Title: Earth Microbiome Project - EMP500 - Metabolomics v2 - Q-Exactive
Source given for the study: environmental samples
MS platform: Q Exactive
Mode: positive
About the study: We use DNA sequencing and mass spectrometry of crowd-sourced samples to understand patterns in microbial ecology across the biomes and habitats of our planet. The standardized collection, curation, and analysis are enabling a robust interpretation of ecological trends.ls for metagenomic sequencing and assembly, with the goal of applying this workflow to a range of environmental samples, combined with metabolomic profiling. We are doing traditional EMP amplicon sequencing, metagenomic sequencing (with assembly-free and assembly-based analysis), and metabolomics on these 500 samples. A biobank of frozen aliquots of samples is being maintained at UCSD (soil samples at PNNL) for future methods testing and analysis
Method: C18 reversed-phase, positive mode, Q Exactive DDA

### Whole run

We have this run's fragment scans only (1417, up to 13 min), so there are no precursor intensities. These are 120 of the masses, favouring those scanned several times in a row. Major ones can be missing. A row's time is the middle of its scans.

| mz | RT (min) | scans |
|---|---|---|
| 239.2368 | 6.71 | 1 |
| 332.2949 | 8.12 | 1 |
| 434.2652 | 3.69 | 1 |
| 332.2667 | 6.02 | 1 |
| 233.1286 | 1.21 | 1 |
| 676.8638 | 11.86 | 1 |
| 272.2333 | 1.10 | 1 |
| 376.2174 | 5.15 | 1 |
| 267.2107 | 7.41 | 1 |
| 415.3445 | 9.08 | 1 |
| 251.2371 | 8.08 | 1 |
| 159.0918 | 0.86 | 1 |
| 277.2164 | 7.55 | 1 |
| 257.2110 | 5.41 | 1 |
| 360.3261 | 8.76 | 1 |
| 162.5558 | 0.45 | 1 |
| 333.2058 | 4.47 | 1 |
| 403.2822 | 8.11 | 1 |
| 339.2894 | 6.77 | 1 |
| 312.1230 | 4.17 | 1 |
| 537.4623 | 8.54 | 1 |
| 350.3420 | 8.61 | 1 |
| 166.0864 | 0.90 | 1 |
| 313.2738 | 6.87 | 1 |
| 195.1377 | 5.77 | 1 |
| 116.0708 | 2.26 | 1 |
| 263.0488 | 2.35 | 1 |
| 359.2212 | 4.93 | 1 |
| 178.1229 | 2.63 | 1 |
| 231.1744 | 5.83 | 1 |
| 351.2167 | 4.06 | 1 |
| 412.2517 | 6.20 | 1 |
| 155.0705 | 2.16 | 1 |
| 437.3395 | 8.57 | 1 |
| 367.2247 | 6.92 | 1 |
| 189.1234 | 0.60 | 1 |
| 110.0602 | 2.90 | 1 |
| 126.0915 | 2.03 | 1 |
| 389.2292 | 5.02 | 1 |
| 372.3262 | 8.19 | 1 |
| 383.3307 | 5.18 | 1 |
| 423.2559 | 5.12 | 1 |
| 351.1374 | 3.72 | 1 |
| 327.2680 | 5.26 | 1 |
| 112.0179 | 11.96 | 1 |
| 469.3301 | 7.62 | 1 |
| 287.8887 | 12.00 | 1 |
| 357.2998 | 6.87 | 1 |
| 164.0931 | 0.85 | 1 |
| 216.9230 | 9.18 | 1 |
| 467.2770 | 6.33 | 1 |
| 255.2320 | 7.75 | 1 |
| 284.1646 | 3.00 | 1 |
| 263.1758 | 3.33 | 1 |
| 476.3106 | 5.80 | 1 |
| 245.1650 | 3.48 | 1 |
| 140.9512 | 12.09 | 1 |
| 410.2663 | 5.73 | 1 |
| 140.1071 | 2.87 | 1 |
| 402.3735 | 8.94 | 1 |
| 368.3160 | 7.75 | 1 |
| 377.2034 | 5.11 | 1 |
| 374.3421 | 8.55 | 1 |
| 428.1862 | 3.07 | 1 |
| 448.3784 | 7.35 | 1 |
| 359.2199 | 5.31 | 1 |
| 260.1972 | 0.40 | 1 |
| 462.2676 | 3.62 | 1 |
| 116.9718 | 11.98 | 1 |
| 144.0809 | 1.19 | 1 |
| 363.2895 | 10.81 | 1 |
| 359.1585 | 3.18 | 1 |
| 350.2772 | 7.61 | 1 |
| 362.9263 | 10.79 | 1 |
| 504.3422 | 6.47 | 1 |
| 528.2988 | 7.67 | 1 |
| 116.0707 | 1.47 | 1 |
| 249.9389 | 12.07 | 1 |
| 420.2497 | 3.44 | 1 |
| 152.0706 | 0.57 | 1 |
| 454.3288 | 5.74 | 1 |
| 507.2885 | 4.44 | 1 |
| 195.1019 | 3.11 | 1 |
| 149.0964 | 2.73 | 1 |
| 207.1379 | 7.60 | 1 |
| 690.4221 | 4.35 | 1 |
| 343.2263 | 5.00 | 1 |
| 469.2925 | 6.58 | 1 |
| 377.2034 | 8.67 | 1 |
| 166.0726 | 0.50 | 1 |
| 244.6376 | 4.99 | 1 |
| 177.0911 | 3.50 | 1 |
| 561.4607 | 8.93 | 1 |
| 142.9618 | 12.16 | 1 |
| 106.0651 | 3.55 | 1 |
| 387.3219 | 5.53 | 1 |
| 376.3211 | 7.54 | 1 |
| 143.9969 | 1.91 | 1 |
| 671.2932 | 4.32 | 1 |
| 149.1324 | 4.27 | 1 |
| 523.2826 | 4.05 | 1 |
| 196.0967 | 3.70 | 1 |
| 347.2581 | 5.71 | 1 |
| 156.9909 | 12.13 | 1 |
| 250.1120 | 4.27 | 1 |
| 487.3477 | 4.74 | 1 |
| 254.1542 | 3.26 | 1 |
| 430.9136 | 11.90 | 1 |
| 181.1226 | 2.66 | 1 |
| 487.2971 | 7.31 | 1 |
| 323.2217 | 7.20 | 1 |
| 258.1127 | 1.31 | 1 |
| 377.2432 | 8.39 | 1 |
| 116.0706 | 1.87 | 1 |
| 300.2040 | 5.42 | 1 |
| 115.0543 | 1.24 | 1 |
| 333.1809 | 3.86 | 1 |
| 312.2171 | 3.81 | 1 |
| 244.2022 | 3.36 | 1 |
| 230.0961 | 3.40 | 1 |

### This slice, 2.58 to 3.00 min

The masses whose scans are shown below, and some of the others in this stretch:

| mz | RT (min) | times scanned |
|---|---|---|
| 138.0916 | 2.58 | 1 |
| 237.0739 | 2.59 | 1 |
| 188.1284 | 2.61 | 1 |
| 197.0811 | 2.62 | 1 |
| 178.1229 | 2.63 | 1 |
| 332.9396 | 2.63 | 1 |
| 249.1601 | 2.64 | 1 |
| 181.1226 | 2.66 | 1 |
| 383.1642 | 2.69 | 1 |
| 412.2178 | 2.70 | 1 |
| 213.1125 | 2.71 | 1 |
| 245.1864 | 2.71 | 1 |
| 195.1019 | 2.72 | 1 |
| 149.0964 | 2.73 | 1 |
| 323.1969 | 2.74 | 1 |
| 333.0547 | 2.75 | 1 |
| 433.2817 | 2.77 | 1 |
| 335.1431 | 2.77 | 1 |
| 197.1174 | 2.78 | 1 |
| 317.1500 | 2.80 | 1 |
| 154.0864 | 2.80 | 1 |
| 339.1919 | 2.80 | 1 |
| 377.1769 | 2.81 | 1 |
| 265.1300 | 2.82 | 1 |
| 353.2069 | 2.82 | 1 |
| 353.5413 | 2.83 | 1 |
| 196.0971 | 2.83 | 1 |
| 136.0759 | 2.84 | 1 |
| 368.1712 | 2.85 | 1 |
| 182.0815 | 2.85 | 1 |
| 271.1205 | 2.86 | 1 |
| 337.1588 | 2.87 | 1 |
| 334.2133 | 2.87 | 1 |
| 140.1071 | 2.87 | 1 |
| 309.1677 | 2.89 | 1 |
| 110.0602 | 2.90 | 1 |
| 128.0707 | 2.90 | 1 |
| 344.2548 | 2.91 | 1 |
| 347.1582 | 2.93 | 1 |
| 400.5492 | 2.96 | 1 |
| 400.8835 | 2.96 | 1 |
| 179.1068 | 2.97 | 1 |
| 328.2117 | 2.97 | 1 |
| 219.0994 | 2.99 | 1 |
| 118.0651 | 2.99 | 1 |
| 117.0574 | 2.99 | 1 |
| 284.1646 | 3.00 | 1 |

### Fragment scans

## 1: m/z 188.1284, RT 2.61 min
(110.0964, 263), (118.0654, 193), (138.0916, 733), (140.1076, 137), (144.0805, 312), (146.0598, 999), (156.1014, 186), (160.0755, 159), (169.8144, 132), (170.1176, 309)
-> C9H18NO3+; most likely C9H17NO3 as [M+H]+. No structure assigned.
Peak assignments: 170.1176: C9H16NO2+ | 156.1014: C8H14NO2+ | 140.1076: C8H14NO+ | 138.0916: C8H12NO+ | 118.0654: C8H8N+ | 110.0964: C7H12N+

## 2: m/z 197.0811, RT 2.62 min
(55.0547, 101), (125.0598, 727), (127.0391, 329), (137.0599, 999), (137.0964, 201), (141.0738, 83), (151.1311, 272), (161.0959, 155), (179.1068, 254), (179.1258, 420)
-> The ion is C10H13O4+.
Peak assignments: 137.0599: C8H9O2+ | 127.0391: C6H7O3+ | 125.0598: C7H9O2+ | 55.0547: C4H7+

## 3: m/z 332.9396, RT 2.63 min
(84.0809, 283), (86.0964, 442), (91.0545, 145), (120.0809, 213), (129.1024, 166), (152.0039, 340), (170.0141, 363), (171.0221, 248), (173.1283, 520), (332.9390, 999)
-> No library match. No confident formula. Fragments with one fitting formula: 129.1024 C6H13N2O+, 120.0809 C8H10N+, 91.0545 C7H7+, 86.0964 C5H12N+, 84.0809 C5H10N+.

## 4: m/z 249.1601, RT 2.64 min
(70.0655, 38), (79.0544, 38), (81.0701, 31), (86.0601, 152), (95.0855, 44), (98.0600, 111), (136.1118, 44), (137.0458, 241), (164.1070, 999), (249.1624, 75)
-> C14H21N2O2+; most likely C14H20N2O2 as [M+H]+. No structure assigned.
Peak assignments: 249.1624: precursor | 164.1070: C10H14NO+ | 136.1118: C9H14N+ | 98.0600: C5H8NO+ | 95.0855: C7H11+ | 86.0601: C4H8NO+

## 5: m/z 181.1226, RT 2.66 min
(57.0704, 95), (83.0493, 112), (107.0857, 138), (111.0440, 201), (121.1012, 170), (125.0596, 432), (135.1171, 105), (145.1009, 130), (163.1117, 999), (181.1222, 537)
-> The ion is C11H17O2+. Possibly formed in the source.
Peak assignments: 181.1222: precursor | 163.1117: C11H15O+ | 145.1009: C11H13+ | 135.1171: C10H15+ | 125.0596: C7H9O2+ | 121.1012: C9H13+ | 111.0440: C6H7O2+ | 107.0857: C8H11+ | 83.0493: C5H7O+ | 57.0704: C4H9+

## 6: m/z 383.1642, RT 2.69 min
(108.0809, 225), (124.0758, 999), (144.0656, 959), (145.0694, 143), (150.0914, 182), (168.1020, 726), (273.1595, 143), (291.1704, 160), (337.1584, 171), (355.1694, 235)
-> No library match. Ranked ion formulas (unconfirmed): C18H27N2O5S+ 0.50. The first would be C18H26N2O5S as [M+H]+. Under C18H27N2O5S+: assigned ions: 355.1694 C17H27N2O4S+, 337.1584 C17H25N2O3S+, 291.1704 C16H23N2O3+, 273.1595 C16H21N2O2+, 168.1020 C9H14NO2+, 150.0914 C9H12NO+, 144.0656 C6H10NO3+, 124.0758 C7H10NO+, 108.0809 C7H10N+. Precursor loses CO to 355.1694, CH2O2 to 337.1584.

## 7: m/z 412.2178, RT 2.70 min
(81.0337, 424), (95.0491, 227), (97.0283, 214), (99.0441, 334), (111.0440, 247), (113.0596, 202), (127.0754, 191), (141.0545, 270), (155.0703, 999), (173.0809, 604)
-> The ion is C17H34NO10+.
Peak assignments: 173.0809: C8H13O4+ | 155.0703: C8H11O3+ | 141.0545: C7H9O3+ | 127.0754: C7H11O2+ | 113.0596: C6H9O2+ | 111.0440: C6H7O2+ | 99.0441: C5H7O2+ | 97.0283: C5H5O2+ | 95.0491: C6H7O+ | 81.0337: C5H5O+

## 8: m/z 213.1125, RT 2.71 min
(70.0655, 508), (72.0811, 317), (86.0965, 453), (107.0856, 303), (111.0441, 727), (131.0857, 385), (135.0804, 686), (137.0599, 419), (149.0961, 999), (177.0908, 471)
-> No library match. No confident formula. Precursor loses 2 H2O to 177.0908, CH2O2 + H2O to 149.0961. Fragments with one fitting formula: 149.0961 C10H13O+, 137.0599 C8H9O2+, 135.0804 C9H11O+, 111.0441 C6H7O2+, 107.0856 C8H11+, 72.0811 C4H10N+, 70.0655 C4H8N+.

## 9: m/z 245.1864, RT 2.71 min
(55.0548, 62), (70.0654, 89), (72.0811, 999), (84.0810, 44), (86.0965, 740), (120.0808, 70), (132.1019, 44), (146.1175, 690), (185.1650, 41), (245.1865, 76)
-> C12H25N2O3+; most likely C12H24N2O3 as [M+H]+. No structure assigned. Likely class: Carboxylic acids and derivatives.
Peak assignments: 245.1865: precursor | 185.1650: C10H21N2O+ | 146.1175: C7H16NO2+ | 132.1019: C6H14NO2+ | 120.0808: C8H10N+ | 86.0965: C5H12N+ | 84.0810: C5H10N+ | 72.0811: C4H10N+ | 70.0654: C4H8N+ | 55.0548: C4H7+

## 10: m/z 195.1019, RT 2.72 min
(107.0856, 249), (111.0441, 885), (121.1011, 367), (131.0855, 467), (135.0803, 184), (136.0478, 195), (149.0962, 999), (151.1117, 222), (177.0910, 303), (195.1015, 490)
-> The ion is C11H15O3+.
Peak assignments: 195.1015: precursor | 177.0910: C11H13O2+ | 151.1117: C10H15O+ | 149.0962: C10H13O+ | 135.0803: C9H11O+ | 131.0855: C10H11+ | 121.1011: C9H13+ | 111.0441: C6H7O2+ | 107.0856: C8H11+

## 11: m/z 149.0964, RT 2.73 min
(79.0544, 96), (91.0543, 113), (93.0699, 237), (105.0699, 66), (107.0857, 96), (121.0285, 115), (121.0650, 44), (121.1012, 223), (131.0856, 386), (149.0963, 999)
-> The ion is C10H13O+.
Peak assignments: 149.0963: precursor | 131.0856: C10H11+ | 121.1012: C9H13+ | 121.0650: C8H9O+ | 107.0857: C8H11+ | 105.0699: C8H9+ | 93.0699: C7H9+ | 91.0543: C7H7+ | 79.0544: C6H7+

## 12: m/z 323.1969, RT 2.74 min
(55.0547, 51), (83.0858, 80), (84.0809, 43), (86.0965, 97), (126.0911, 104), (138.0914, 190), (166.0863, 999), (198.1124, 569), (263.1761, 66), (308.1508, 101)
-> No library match. Ranked ion formulas (unconfirmed): C17H27N2O4+ 0.89. Under C17H27N2O4+: assigned ions: 263.1761 C15H23N2O2+, 198.1124 C10H16NO3+, 166.0863 C9H12NO2+, 138.0914 C8H12NO+, 126.0911 C7H12NO+, 86.0965 C5H12N+, 84.0809 C5H10N+, 83.0858 C6H11+, 55.0547 C4H7+.

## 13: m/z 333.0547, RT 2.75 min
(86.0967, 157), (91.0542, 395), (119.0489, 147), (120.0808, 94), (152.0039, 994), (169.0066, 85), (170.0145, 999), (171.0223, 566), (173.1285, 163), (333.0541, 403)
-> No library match. Ranked ion formulas (unconfirmed): C15H13N2O5S+ 0.55. The first would be C15H12N2O5S as [M+H]+. Under C15H13N2O5S+: peaks explained: 169.0066 C6H5N2O2S+, 119.0489 C8H7O+, 91.0542 C7H7+.

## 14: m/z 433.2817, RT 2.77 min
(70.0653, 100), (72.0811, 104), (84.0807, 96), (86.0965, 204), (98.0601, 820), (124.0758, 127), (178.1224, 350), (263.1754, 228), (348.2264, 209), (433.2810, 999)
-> Tentatively O=C1CCCN1CCC(CC(CCN1CCCC1=O)N1CCCC1=O)N1CCCC1=O (C23H36N4O4, [M+H]+).
Peak assignments: 433.2810: precursor | 263.1754: C15H23N2O2+ | 178.1224: C11H16NO+ | 124.0758: C7H10NO+ | 98.0601: C5H8NO+ | 86.0965: C5H12N+ | 84.0807: C5H10N+ | 72.0811: C4H10N+ | 70.0653: C4H8N+
Structure candidates for C23H36N4O4 [M+H]+, most likely first: O=C1CCCN1CCC(CC(CCN1CCCC1=O)N1CCCC1=O)N1CCCC1=O, p=0.68 | something else, p=0.32

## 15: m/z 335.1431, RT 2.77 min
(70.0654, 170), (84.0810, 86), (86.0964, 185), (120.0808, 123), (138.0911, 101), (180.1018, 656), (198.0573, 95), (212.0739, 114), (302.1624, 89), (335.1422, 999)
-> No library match. Ranked ion formulas (unconfirmed): C17H23N2O3S+ 0.20. Fragments with one fitting formula: 138.0911 C8H12NO+, 120.0808 C8H10N+, 86.0964 C5H12N+, 84.0810 C5H10N+, 70.0654 C4H8N+.

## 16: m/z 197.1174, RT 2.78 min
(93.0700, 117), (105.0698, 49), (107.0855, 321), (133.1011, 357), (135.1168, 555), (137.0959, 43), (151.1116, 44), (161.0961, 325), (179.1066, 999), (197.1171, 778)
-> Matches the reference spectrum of Loliolide. Formula C11H16O3, ion [M+H]+, structure CC1(C)CC(O)CC2(C)OC(=O)C=C12. Class: Organoheterocyclic compounds > Benzofurans.
Peak assignments: 197.1171: precursor | 179.1066: C11H15O2+ | 161.0961: C11H13O+ | 151.1116: C10H15O+ | 137.0959: C9H13O+ | 135.1168: C10H15+ | 133.1011: C10H13+ | 107.0855: C8H11+ | 105.0698: C8H9+ | 93.0700: C7H9+

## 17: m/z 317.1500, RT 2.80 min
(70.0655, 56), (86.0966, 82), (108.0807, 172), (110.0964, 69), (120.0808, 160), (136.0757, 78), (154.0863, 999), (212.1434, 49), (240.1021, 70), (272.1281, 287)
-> Formula C17H20N2O4 ([M+H]+), rings plus double bonds: 9. No structure assigned.
Peak assignments: 272.1281: C16H18NO3+ | 240.1021: C15H14NO2+ | 212.1434: C15H18N+ | 154.0863: C8H12NO2+ | 136.0757: C8H10NO+ | 120.0808: C8H10N+ | 110.0964: C7H12N+ | 108.0807: C7H10N+ | 86.0966: C5H12N+ | 70.0655: C4H8N+

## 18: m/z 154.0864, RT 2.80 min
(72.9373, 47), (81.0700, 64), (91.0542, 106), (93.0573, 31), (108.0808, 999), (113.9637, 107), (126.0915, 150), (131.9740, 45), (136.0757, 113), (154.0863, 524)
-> The ion is C8H12NO2+.
Peak assignments: 154.0863: precursor | 136.0757: C8H10NO+ | 126.0915: C7H12NO+ | 108.0808: C7H10N+ | 91.0542: C7H7+ | 81.0700: C6H9+

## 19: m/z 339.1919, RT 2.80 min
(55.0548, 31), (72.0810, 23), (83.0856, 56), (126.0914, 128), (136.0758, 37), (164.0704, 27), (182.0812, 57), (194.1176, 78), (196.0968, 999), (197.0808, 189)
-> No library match. Ranked ion formulas (unconfirmed): C17H27N2O5+ 0.84. The first would be C17H26N2O5 as [M+H]+. Under C17H27N2O5+: fragments: 197.0808 C10H13O4+, 196.0968 C10H14NO3+, 194.1176 C11H16NO2+, 182.0812 C9H12NO3+, 126.0914 C7H12NO+, 83.0856 C6H11+.

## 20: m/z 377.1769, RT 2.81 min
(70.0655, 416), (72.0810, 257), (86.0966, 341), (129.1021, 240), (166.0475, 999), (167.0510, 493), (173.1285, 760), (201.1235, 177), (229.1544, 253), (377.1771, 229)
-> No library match. No confident formula. Fragments with one fitting formula: 173.1285 C8H17N2O2+, 129.1021 C6H13N2O+, 86.0966 C5H12N+, 72.0810 C4H10N+, 70.0655 C4H8N+.

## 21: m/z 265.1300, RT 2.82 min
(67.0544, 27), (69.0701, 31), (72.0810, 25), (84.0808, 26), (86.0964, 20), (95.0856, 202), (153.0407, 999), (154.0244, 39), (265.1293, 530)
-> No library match. Ranked ion formulas (unconfirmed): C12H17N4O3+ 0.78. The first would be C12H16N4O3 as [M+H]+. Under C12H17N4O3+: peaks explained: 153.0407 C5H5N4O2+, 95.0856 C7H11+.

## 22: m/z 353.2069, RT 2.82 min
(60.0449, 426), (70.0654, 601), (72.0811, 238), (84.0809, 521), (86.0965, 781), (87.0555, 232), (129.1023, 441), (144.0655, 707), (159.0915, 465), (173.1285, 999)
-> Ion formula probably C18H29N2O5+. This scan alone may not settle the call.
Peak assignments: 173.1285: C8H17N2O2+ | 159.0915: C10H11N2+ | 144.0655: C6H10NO3+ | 129.1023: C6H13N2O+ | 87.0555: C3H7N2O+ | 86.0965: C5H12N+ | 84.0809: C5H10N+ | 72.0811: C4H10N+ | 70.0654: C4H8N+ | 60.0449: C2H6NO+

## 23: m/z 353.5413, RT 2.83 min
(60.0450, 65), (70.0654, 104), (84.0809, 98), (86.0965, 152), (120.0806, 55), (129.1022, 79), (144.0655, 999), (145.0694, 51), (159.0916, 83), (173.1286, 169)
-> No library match. No confident formula. Fragments with one fitting formula: 144.0655 C6H10NO3+, 129.1022 C6H13N2O+, 120.0806 C8H10N+, 86.0965 C5H12N+, 84.0809 C5H10N+, 70.0654 C4H8N+, 60.0450 C2H6NO+.

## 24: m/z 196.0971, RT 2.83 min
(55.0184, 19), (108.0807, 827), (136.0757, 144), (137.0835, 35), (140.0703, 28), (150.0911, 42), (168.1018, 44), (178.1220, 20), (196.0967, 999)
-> The ion is C10H14NO3+.
Peak assignments: 196.0967: precursor | 168.1018: C9H14NO2+ | 150.0911: C9H12NO+ | 136.0757: C8H10NO+ | 108.0807: C7H10N+

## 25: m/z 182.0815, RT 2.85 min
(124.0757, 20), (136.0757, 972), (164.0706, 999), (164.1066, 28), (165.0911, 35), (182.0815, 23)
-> C9H12NO3+; most likely C9H11NO3 as [M+H]+. No structure assigned.
Peak assignments: 182.0815: precursor | 164.0706: C9H10NO2+ | 136.0757: C8H10NO+
Structure candidates for C9H11NO3 [M+H]+, most likely first: Tyrosine, NC(Cc1ccc(O)cc1)C(=O)O, p=0.13 | something else, p=0.87

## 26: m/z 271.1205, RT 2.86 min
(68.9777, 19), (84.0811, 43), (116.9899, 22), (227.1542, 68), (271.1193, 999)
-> Ion formula probably C14H20KN2O+. This ion alone may not settle the call.

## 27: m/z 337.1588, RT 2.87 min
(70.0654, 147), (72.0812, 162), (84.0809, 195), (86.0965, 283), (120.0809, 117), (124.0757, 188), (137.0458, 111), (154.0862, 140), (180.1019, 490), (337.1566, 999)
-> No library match. No confident formula. Fragments with one fitting formula: 154.0862 C8H12NO2+, 137.0458 C5H5N4O+, 124.0757 C7H10NO+, 120.0809 C8H10N+, 86.0965 C5H12N+, 84.0809 C5H10N+, 72.0812 C4H10N+, 70.0654 C4H8N+.

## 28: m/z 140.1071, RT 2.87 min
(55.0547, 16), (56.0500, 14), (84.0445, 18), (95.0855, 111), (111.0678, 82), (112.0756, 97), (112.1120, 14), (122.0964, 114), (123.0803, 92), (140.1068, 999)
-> The ion is C8H14NO+.
Peak assignments: 140.1068: precursor | 123.0803: C8H11O+ | 122.0964: C8H12N+ | 112.1120: C7H14N+ | 112.0756: C6H10NO+ | 95.0855: C7H11+ | 84.0445: C4H6NO+ | 56.0500: C3H6N+ | 55.0547: C4H7+

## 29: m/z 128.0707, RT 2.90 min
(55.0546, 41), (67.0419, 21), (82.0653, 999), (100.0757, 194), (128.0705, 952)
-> The ion is C6H10NO2+.
Peak assignments: 128.0705: precursor | 100.0757: C5H10NO+ | 82.0653: C5H8N+ | 55.0546: C4H7+

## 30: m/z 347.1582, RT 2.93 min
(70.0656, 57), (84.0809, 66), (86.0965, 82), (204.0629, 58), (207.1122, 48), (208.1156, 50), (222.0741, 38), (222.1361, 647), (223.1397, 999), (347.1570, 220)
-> The ion is C16H24N2NaO5+. This scan alone may not settle the call.

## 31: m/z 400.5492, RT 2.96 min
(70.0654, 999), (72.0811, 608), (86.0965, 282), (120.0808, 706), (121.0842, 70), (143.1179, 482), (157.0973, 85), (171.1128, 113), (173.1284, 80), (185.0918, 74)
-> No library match. No confident formula. Fragments with one fitting formula: 173.1284 C8H17N2O2+, 171.1128 C8H15N2O2+, 157.0973 C7H13N2O2+, 143.1179 C7H15N2O+, 120.0808 C8H10N+, 86.0965 C5H12N+, 72.0811 C4H10N+, 70.0654 C4H8N+.

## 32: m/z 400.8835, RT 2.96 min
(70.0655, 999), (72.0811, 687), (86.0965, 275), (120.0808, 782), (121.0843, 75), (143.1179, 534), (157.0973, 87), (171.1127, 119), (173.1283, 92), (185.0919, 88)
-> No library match. No confident formula. Fragments with one fitting formula: 173.1283 C8H17N2O2+, 171.1127 C8H15N2O2+, 157.0973 C7H13N2O2+, 143.1179 C7H15N2O+, 120.0808 C8H10N+, 86.0965 C5H12N+, 72.0811 C4H10N+, 70.0655 C4H8N+.

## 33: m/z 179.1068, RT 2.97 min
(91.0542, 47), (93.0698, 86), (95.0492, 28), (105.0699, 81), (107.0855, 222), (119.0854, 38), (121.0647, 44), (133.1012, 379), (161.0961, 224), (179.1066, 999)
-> C11H15O2+; most likely C11H14O2 as [M+H]+. No structure assigned.
Peak assignments: 179.1066: precursor | 161.0961: C11H13O+ | 133.1012: C10H13+ | 121.0647: C8H9O+ | 119.0854: C9H11+ | 107.0855: C8H11+ | 105.0699: C8H9+ | 95.0492: C6H7O+ | 93.0698: C7H9+ | 91.0542: C7H7+
Structure candidates, most likely first: Loliolide, CC1(C)CC(O)CC2(C)OC(=O)C=C12 as [M+H-H2O]+, p=0.19 | 4a,7-dimethyl-6,8a-dihydro-5H-chromen-2-one, CC1=CC2OC(=O)C=CC2(C)CC1 as [M+H]+, p=0.04 | something else, p=0.77

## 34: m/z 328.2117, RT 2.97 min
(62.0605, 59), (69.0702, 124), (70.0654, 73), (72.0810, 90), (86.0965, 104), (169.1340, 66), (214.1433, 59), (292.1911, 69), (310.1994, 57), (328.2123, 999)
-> Ion formula probably C17H30NO5+.
Peak assignments: 328.2123: precursor | 292.1911: C17H26NO3+ | 214.1433: C11H20NO3+ | 86.0965: C5H12N+ | 72.0810: C4H10N+ | 70.0654: C4H8N+ | 69.0702: C5H9+ | 62.0605: C2H8NO+

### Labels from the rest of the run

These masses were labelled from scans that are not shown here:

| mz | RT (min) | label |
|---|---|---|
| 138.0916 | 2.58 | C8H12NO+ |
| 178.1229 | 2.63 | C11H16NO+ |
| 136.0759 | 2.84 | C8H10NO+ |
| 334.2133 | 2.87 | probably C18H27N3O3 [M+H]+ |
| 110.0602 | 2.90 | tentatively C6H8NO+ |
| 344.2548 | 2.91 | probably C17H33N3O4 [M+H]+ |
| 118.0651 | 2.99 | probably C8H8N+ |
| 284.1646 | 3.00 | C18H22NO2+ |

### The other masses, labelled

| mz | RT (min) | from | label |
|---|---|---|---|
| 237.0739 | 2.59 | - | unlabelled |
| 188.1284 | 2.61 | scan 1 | probably C9H17NO3 [M+H]+ |
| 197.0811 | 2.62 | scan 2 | C10H13O4+ |
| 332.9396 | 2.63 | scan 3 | unlabelled |
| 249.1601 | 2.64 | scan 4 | probably C14H20N2O2 [M+H]+ |
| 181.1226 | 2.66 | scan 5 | C11H17O2+ |
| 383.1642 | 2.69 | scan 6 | unlabelled |
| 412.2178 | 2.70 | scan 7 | C17H34NO10+ |
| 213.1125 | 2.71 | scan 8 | unlabelled |
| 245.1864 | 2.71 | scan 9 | probably C12H24N2O3 [M+H]+ |
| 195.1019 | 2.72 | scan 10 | C11H15O3+ |
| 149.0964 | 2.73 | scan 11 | C10H13O+ |
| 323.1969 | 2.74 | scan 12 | unlabelled |
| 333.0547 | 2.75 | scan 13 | unlabelled |
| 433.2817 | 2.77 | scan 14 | tentatively O=C1CCCN1CCC(CC(CCN1CCCC1=O)N1CCCC1=O)N1CCCC1=O, C23H36N4O4 [M+H]+, usually a lab contaminant |
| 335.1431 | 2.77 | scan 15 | unlabelled |
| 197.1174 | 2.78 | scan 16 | putatively Loliolide, C11H16O3 [M+H]+ |
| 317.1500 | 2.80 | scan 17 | probably C17H20N2O4 [M+H]+ |
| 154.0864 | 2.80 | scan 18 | C8H12NO2+ |
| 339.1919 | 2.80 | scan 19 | unlabelled |
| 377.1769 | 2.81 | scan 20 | unlabelled |
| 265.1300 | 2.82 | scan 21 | unlabelled |
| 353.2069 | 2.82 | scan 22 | tentatively C18H29N2O5+ |
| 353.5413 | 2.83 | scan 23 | unlabelled |
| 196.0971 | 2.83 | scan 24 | C10H14NO3+ |
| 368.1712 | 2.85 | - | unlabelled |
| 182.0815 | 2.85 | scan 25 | probably C9H11NO3 [M+H]+ |
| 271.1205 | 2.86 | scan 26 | tentatively C14H20KN2O+ |
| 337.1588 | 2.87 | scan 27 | unlabelled |
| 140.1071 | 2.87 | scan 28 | C8H14NO+ |
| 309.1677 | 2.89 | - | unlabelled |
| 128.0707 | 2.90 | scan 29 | C6H10NO2+ |
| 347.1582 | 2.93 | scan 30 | probably C16H24N2NaO5+ |
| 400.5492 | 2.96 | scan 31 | unlabelled |
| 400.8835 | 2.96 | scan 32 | unlabelled |
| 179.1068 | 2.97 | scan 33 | probably C11H14O2 [M+H]+ |
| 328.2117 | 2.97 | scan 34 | tentatively C17H30NO5+ |
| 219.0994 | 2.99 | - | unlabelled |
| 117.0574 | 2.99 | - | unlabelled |